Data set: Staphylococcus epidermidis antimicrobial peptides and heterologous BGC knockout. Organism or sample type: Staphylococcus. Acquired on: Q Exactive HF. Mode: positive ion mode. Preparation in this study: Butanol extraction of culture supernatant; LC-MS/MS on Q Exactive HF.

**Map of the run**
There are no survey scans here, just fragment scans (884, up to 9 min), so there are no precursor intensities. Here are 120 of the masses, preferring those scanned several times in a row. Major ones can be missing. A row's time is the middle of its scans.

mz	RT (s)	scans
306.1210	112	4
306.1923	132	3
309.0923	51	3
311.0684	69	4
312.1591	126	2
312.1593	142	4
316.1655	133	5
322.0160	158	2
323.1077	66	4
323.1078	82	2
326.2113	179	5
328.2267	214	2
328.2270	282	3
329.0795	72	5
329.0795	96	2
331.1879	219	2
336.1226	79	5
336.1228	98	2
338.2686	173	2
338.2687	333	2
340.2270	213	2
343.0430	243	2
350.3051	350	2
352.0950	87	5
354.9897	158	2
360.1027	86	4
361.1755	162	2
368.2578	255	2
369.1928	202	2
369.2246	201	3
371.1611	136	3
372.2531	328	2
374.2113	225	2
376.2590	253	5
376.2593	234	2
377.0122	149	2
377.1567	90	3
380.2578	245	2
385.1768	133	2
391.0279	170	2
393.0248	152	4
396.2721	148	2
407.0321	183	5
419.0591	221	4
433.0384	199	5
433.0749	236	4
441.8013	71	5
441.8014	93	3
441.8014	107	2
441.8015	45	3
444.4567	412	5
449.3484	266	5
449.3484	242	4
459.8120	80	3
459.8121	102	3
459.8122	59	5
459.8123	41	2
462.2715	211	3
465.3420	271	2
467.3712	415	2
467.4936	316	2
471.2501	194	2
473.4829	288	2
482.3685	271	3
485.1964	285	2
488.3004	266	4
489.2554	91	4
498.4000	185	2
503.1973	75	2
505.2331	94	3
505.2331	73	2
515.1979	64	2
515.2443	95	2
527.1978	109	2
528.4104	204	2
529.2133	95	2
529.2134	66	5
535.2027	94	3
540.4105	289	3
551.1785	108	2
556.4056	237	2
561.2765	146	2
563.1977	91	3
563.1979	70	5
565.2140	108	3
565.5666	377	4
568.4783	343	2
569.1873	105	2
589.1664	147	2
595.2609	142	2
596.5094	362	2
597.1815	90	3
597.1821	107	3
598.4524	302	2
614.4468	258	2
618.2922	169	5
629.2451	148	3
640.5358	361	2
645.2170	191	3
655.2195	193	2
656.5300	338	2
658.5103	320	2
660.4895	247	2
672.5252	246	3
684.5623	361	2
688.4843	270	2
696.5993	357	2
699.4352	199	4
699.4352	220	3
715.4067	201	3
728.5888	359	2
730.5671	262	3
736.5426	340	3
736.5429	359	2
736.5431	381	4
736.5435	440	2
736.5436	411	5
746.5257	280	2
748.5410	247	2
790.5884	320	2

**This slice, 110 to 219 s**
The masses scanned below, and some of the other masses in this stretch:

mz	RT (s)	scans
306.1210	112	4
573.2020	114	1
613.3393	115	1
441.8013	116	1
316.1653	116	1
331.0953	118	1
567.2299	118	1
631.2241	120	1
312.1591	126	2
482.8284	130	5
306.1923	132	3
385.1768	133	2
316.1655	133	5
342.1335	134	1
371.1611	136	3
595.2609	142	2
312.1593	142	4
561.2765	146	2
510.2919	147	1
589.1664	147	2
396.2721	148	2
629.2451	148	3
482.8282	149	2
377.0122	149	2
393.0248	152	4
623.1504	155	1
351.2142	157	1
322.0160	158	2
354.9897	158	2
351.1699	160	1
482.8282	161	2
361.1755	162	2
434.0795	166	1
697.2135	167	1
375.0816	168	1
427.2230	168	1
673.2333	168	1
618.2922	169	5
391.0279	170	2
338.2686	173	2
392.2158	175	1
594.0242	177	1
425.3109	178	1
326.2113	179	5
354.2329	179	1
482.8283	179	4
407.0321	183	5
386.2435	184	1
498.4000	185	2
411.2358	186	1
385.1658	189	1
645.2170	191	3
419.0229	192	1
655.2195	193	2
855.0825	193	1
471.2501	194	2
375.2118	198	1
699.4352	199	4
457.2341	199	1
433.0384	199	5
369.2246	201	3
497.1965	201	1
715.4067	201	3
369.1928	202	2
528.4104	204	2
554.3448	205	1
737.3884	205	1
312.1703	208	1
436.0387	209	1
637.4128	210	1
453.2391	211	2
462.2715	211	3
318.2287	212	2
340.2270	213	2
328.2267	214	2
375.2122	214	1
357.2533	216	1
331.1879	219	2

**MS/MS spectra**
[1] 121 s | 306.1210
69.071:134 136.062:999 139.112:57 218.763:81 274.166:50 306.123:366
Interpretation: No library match. No confident formula. Small ions: 139.112 C9H15O+, 136.062 C5H6N5+. Possible markers: 136.062 (protonated adenine).

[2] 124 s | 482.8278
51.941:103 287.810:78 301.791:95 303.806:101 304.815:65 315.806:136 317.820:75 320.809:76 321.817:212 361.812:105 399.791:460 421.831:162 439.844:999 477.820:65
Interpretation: Reads as inorganic or metal-containing ion. Confidence 0.80.

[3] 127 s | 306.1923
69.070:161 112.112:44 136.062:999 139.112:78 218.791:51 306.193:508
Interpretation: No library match. Formula candidates: C15H24N5O2+, score 0.70. Assuming C15H24N5O2+: fragments: 139.112 C9H15O+, 136.062 C5H6N5+, 112.112 C7H14N+, 69.070 C5H9+.

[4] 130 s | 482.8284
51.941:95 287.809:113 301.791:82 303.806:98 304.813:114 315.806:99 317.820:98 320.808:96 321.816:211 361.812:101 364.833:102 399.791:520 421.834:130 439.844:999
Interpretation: Reads as inorganic or metal-containing ion. Confidence 0.80.

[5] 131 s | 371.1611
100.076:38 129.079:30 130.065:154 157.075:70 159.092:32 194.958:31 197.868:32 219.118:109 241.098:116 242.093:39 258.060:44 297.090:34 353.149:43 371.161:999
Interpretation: Best ion formula, uncertain: C21H19N6O+. This scan alone may not settle the call.

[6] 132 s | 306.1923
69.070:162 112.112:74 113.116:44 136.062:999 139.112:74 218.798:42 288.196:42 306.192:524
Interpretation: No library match. Formula candidates: C15H24N5O2+, score 0.31. Small ions: 139.112 C9H15O+, 136.062 C5H6N5+, 112.112 C7H14N+, 69.070 C5H9+. Possible markers: 136.062 (protonated adenine).

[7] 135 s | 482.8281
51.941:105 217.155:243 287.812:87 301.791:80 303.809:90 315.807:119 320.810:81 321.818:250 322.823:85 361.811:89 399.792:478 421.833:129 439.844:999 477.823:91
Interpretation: Reads as inorganic or metal-containing ion. Confidence 0.80.

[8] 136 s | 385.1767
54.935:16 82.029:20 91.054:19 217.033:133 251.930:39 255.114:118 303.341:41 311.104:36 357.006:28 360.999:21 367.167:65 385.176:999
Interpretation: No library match. No confident formula. Mass differences fit H2O to 367.167. Small ions: 91.054 C7H7+, 82.029 C4H4NO+.

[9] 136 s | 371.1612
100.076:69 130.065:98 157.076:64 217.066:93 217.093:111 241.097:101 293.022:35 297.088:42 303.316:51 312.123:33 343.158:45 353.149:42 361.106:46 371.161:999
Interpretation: Best ion formula, uncertain: C21H19N6O+. This scan alone may not settle the call.

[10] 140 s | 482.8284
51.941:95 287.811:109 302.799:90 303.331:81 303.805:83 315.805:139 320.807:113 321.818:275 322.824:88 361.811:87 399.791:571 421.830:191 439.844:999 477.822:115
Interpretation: Reads as inorganic or metal-containing ion. Confidence 0.80.

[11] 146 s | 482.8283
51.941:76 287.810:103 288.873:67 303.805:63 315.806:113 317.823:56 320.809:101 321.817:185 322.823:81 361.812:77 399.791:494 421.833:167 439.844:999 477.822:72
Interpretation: Reads as inorganic or metal-containing ion. Confidence 0.80.

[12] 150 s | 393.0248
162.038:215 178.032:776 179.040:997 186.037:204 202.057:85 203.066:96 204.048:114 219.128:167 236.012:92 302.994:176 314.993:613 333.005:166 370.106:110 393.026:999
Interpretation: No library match. No confident formula. Mass differences fit C2H4O2 to 333.005.

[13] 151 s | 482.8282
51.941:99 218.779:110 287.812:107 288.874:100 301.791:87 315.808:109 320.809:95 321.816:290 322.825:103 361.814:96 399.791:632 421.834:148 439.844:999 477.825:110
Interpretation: Reads as inorganic or metal-containing ion. Confidence 0.80.

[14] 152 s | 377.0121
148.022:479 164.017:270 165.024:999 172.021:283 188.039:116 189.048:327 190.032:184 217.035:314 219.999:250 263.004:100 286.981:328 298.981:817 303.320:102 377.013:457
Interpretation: Best ion formula, uncertain: C14H15Cl2N2O4S+. Confidence 0.67.
Peak assignments:
  148.022 = C8H6NS+
  164.017 = C8H6NOS+
  172.021 = C10H6NS+
  188.039 = C12H9Cl+•
  189.048 = C10H9N2S+
  190.032 = C10H8NOS+
  219.999 = C11H7ClNS+
  263.004 = C12H8ClN2OS+
  286.981 = C11H9Cl2N2OS+ (loss of C3H6O3)
  298.981 = C12H9Cl2N2OS+ (loss of C2H6O3)
  377.013 = C14H15Cl2N2O4S+ (precursor)

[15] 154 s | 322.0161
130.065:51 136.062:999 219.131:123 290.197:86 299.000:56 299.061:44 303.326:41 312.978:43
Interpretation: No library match. No confident formula.

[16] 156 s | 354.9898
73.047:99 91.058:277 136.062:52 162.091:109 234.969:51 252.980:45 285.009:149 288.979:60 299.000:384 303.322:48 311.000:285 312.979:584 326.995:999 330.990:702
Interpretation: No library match. No confident formula. Mass differences fit CO to 326.995, CO2 to 311.000. Small ions: 136.062 C5H6N5+.

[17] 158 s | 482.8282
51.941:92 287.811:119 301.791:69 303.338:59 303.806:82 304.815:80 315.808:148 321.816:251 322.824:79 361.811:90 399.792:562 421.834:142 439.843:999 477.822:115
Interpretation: Reads as inorganic or metal-containing ion. Confidence 0.80.

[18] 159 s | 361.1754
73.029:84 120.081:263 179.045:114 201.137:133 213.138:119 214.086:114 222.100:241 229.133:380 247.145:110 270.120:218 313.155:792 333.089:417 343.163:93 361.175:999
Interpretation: Best ion formula, uncertain: C19H25N2O5+. Confidence 0.75.
Peak assignments:
  73.029 = C3H5O2+
  120.081 = C8H10N+
  213.138 = C14H17N2+
  214.086 = C13H12NO2+
  222.100 = C11H14N2O3+•
  229.133 = C14H17N2O+
  247.145 = C14H19N2O2+
  313.155 = C18H21N2O3+ (loss of CH4O2)
  361.175 = C19H25N2O5+ (precursor)

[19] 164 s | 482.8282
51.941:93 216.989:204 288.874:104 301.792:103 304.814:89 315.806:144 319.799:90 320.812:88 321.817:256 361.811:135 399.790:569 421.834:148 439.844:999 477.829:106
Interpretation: Reads as inorganic or metal-containing ion. Confidence 0.80.

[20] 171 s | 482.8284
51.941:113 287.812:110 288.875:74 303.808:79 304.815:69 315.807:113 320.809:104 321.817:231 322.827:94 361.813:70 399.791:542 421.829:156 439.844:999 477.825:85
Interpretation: Reads as inorganic or metal-containing ion. Confidence 0.80.

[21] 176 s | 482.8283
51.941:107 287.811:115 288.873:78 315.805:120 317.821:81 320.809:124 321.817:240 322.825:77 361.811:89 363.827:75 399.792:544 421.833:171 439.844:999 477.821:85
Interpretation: Reads as inorganic or metal-containing ion. Confidence 0.80.

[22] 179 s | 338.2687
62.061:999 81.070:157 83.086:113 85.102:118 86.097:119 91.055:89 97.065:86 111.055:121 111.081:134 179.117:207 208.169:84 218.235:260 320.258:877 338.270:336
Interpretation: Probably NAE 18:3;O, C20H35NO3, as [M+H]+. Confidence 0.79.
Peak assignments:
  62.061 = C2H8NO+
  81.070 = C6H9+
  83.086 = C6H11+
  85.102 = C6H13+
  86.097 = C5H12N+
  91.055 = C7H7+
  97.065 = C6H9O+
  111.081 = C7H11O+
  320.258 = C20H34NO2+ (loss of H2O)
  338.270 = C20H36NO3+ (precursor)

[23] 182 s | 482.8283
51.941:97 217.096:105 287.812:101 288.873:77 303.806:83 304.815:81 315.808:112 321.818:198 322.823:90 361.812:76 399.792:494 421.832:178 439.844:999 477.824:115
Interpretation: Reads as inorganic or metal-containing ion. Confidence 0.80.

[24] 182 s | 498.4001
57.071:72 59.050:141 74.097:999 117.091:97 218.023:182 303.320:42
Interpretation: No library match. No confident formula. Small ions: 117.091 C6H13O2+, 74.097 C4H12N+.

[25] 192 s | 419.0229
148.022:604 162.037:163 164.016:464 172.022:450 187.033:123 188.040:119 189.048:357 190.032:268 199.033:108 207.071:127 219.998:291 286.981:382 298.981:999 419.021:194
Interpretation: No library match. Formula candidates: C16H17Cl2N2O5S+, score 0.16. Mass differences fit C5H8O4 to 286.981.

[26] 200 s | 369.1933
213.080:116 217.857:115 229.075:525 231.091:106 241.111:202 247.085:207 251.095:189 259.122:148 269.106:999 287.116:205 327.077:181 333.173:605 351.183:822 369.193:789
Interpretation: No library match. Formula candidates: C18H30N2O4P+, score 0.21; C19H30ClN2O3+, score 0.14. Mass differences fit H2O to 351.183, 2 H2O to 333.173.

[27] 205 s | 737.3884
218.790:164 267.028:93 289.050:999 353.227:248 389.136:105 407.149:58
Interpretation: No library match. Formula candidates: C40H58NaO11+, score 0.12.

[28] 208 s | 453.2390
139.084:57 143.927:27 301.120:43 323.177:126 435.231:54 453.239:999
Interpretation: Best ion formula, uncertain: C21H38N2NaO5S+. This scan alone may not settle the call. Confidence 0.75.
Peak assignments:
  139.084 = C5H12N2NaO+
  301.120 = C11H22N2NaO4S+
  323.177 = C15H28N2NaO2S+
  435.231 = C21H36N2NaO4S+ (loss of H2O)
  453.239 = C21H38N2NaO5S+ (precursor)

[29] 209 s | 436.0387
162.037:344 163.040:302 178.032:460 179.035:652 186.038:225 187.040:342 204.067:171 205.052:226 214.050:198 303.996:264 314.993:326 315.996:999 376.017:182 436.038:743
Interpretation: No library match. No confident formula. Mass differences fit C2H4O2 to 376.017, C5H8O4 to 303.996.

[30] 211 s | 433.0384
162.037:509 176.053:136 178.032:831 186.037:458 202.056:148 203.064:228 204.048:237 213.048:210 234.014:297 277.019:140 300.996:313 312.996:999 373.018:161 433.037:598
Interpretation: Ion C17H19Cl2N2O5S+, likely [M+H]+ of C17H18Cl2N2O5S; structure open. Confidence 0.92.
Peak assignments:
  162.037 = C9H8NS+
  176.053 = C10H10NS+
  178.032 = C9H8NOS+
  186.037 = C11H8NS+
  203.064 = C11H11N2S+
  204.048 = C11H10NOS+
  234.014 = C12H9ClNS+
  277.019 = C15H11Cl2O+
  300.996 = C15H8ClNO2S+•
  312.996 = C16H8ClNO2S+•
  373.018 = C15H15Cl2N2O3S+ (loss of C2H4O2)
  433.037 = C17H19Cl2N2O5S+ (precursor)
Structure candidates for C17H18Cl2N2O5S [M+H]+, most likely first:
  CC(=O)OCC(NC(=O)C(Cl)Cl)C(OC(C)=O)c1ccc2nc(C)sc2c1 (in silico) (0.16)
  none of these (0.84)

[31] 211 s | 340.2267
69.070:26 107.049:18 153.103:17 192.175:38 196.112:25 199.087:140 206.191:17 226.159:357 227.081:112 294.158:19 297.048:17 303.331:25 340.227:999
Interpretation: Best ion formula, uncertain: C22H30NO2+. Confidence 0.62.
Peak assignments:
  69.070 = C5H9+
  107.049 = C7H7O+
  192.175 = C13H22N+
  196.112 = C14H14N+
  206.191 = C14H24N+
  226.159 = C16H20N+
  340.227 = C22H30NO2+ (precursor)
Structure candidates for C22H29NO2 [M+H]+, most likely first:
  CC(C)(C)c1ccc(CCCNC(Cc2ccccc2)C(=O)O)cc1 (0.19)
  none of these (0.81)

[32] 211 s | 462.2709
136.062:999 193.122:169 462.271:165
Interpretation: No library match. Formula candidates: C23H36N5O5+, score 0.25. Small ions: 136.062 C5H6N5+. Possible markers: 136.062 (protonated adenine).

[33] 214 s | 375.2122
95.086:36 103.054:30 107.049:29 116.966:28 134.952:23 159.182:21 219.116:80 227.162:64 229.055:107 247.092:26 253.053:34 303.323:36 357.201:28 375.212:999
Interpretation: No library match. No confident formula. Small ions: 107.049 C7H7O+, 103.054 C8H7+, 95.086 C7H11+.

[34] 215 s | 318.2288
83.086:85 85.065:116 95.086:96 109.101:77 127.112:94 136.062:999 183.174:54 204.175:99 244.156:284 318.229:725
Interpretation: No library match. Formula candidates: C17H28N5O+, score 0.77. Top candidate: [M+H]+ of C17H27N5O. Assuming C17H28N5O+: peaks explained: 244.156 C13H18N5+, 204.175 C14H22N+, 183.174 C12H23O+, 136.062 C5H6N5+, 127.112 C8H15O+, 109.101 C8H13+, 95.086 C7H11+, 85.065 C5H9O+, 83.086 C6H11+.

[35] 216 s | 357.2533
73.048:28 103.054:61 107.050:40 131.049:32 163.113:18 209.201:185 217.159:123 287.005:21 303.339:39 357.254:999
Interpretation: The ion is C22H33N2O2+. Confidence 0.99.
Peak assignments:
  103.054 = C8H7+
  107.050 = C7H7O+
  131.049 = C9H7O+
  163.113 = C11H15O+
  209.201 = C13H25N2+
  217.159 = C15H21O+
  357.254 = C22H33N2O2+ (precursor)

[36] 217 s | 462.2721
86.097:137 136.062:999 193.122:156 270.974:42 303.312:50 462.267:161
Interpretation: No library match. No confident formula. Small ions: 136.062 C5H6N5+, 86.097 C5H12N+. Possible markers: 136.062 (protonated adenine).

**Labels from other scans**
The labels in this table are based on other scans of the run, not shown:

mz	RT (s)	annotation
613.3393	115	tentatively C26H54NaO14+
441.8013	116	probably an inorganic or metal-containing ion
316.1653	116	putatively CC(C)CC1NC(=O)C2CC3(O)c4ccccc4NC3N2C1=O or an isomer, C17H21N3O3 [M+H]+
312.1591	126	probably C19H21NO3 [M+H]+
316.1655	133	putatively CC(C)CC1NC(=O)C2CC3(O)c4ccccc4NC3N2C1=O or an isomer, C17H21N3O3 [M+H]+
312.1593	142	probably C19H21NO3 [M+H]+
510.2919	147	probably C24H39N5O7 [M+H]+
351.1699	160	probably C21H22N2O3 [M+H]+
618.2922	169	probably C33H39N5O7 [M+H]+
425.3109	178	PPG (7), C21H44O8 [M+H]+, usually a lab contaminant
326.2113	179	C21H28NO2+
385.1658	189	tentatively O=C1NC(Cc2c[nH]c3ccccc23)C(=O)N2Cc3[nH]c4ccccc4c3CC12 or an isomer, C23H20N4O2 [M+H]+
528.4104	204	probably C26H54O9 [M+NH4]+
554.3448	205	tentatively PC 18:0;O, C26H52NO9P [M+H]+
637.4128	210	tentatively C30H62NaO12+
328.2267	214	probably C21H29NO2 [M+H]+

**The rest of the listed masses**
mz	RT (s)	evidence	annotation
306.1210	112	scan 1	unlabelled
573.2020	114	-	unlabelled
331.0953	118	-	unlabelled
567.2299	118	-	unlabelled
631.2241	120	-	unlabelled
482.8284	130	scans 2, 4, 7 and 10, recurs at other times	probably an inorganic or metal-containing ion (perhaps background, or a peak's tail)
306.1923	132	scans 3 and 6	unlabelled
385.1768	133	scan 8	unlabelled
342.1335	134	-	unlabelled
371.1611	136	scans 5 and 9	tentatively C21H19N6O+
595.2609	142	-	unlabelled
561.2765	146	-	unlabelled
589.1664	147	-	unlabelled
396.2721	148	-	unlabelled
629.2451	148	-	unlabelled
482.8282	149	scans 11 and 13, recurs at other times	probably an inorganic or metal-containing ion (perhaps background, or a peak's tail)
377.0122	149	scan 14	tentatively C14H15Cl2N2O4S+
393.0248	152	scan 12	unlabelled
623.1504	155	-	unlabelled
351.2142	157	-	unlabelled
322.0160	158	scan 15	unlabelled
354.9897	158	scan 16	unlabelled
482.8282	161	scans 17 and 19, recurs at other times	probably an inorganic or metal-containing ion (perhaps background, or a peak's tail)
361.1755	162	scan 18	tentatively C19H25N2O5+
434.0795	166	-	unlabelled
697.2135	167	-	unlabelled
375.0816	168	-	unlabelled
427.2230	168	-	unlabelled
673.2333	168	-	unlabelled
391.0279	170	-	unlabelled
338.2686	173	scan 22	likely NAE 18:3;O, C20H35NO3 [M+H]+
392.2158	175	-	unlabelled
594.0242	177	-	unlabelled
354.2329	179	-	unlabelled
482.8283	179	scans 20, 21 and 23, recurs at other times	probably an inorganic or metal-containing ion (perhaps background, or a peak's tail)
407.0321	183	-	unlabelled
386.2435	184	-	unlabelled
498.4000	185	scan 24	unlabelled
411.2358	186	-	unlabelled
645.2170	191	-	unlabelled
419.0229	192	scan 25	unlabelled
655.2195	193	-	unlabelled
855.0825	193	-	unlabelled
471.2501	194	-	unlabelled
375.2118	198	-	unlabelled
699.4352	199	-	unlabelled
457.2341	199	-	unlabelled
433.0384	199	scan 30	probably C17H18Cl2N2O5S [M+H]+
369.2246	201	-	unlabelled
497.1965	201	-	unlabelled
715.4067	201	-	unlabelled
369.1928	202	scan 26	unlabelled
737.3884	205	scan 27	unlabelled
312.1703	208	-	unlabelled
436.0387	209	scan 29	unlabelled
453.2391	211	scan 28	tentatively C21H38N2NaO5S+
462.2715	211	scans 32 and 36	unlabelled
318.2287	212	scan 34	unlabelled
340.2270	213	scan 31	tentatively C22H30NO2+
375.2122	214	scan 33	unlabelled
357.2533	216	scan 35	C22H33N2O2+
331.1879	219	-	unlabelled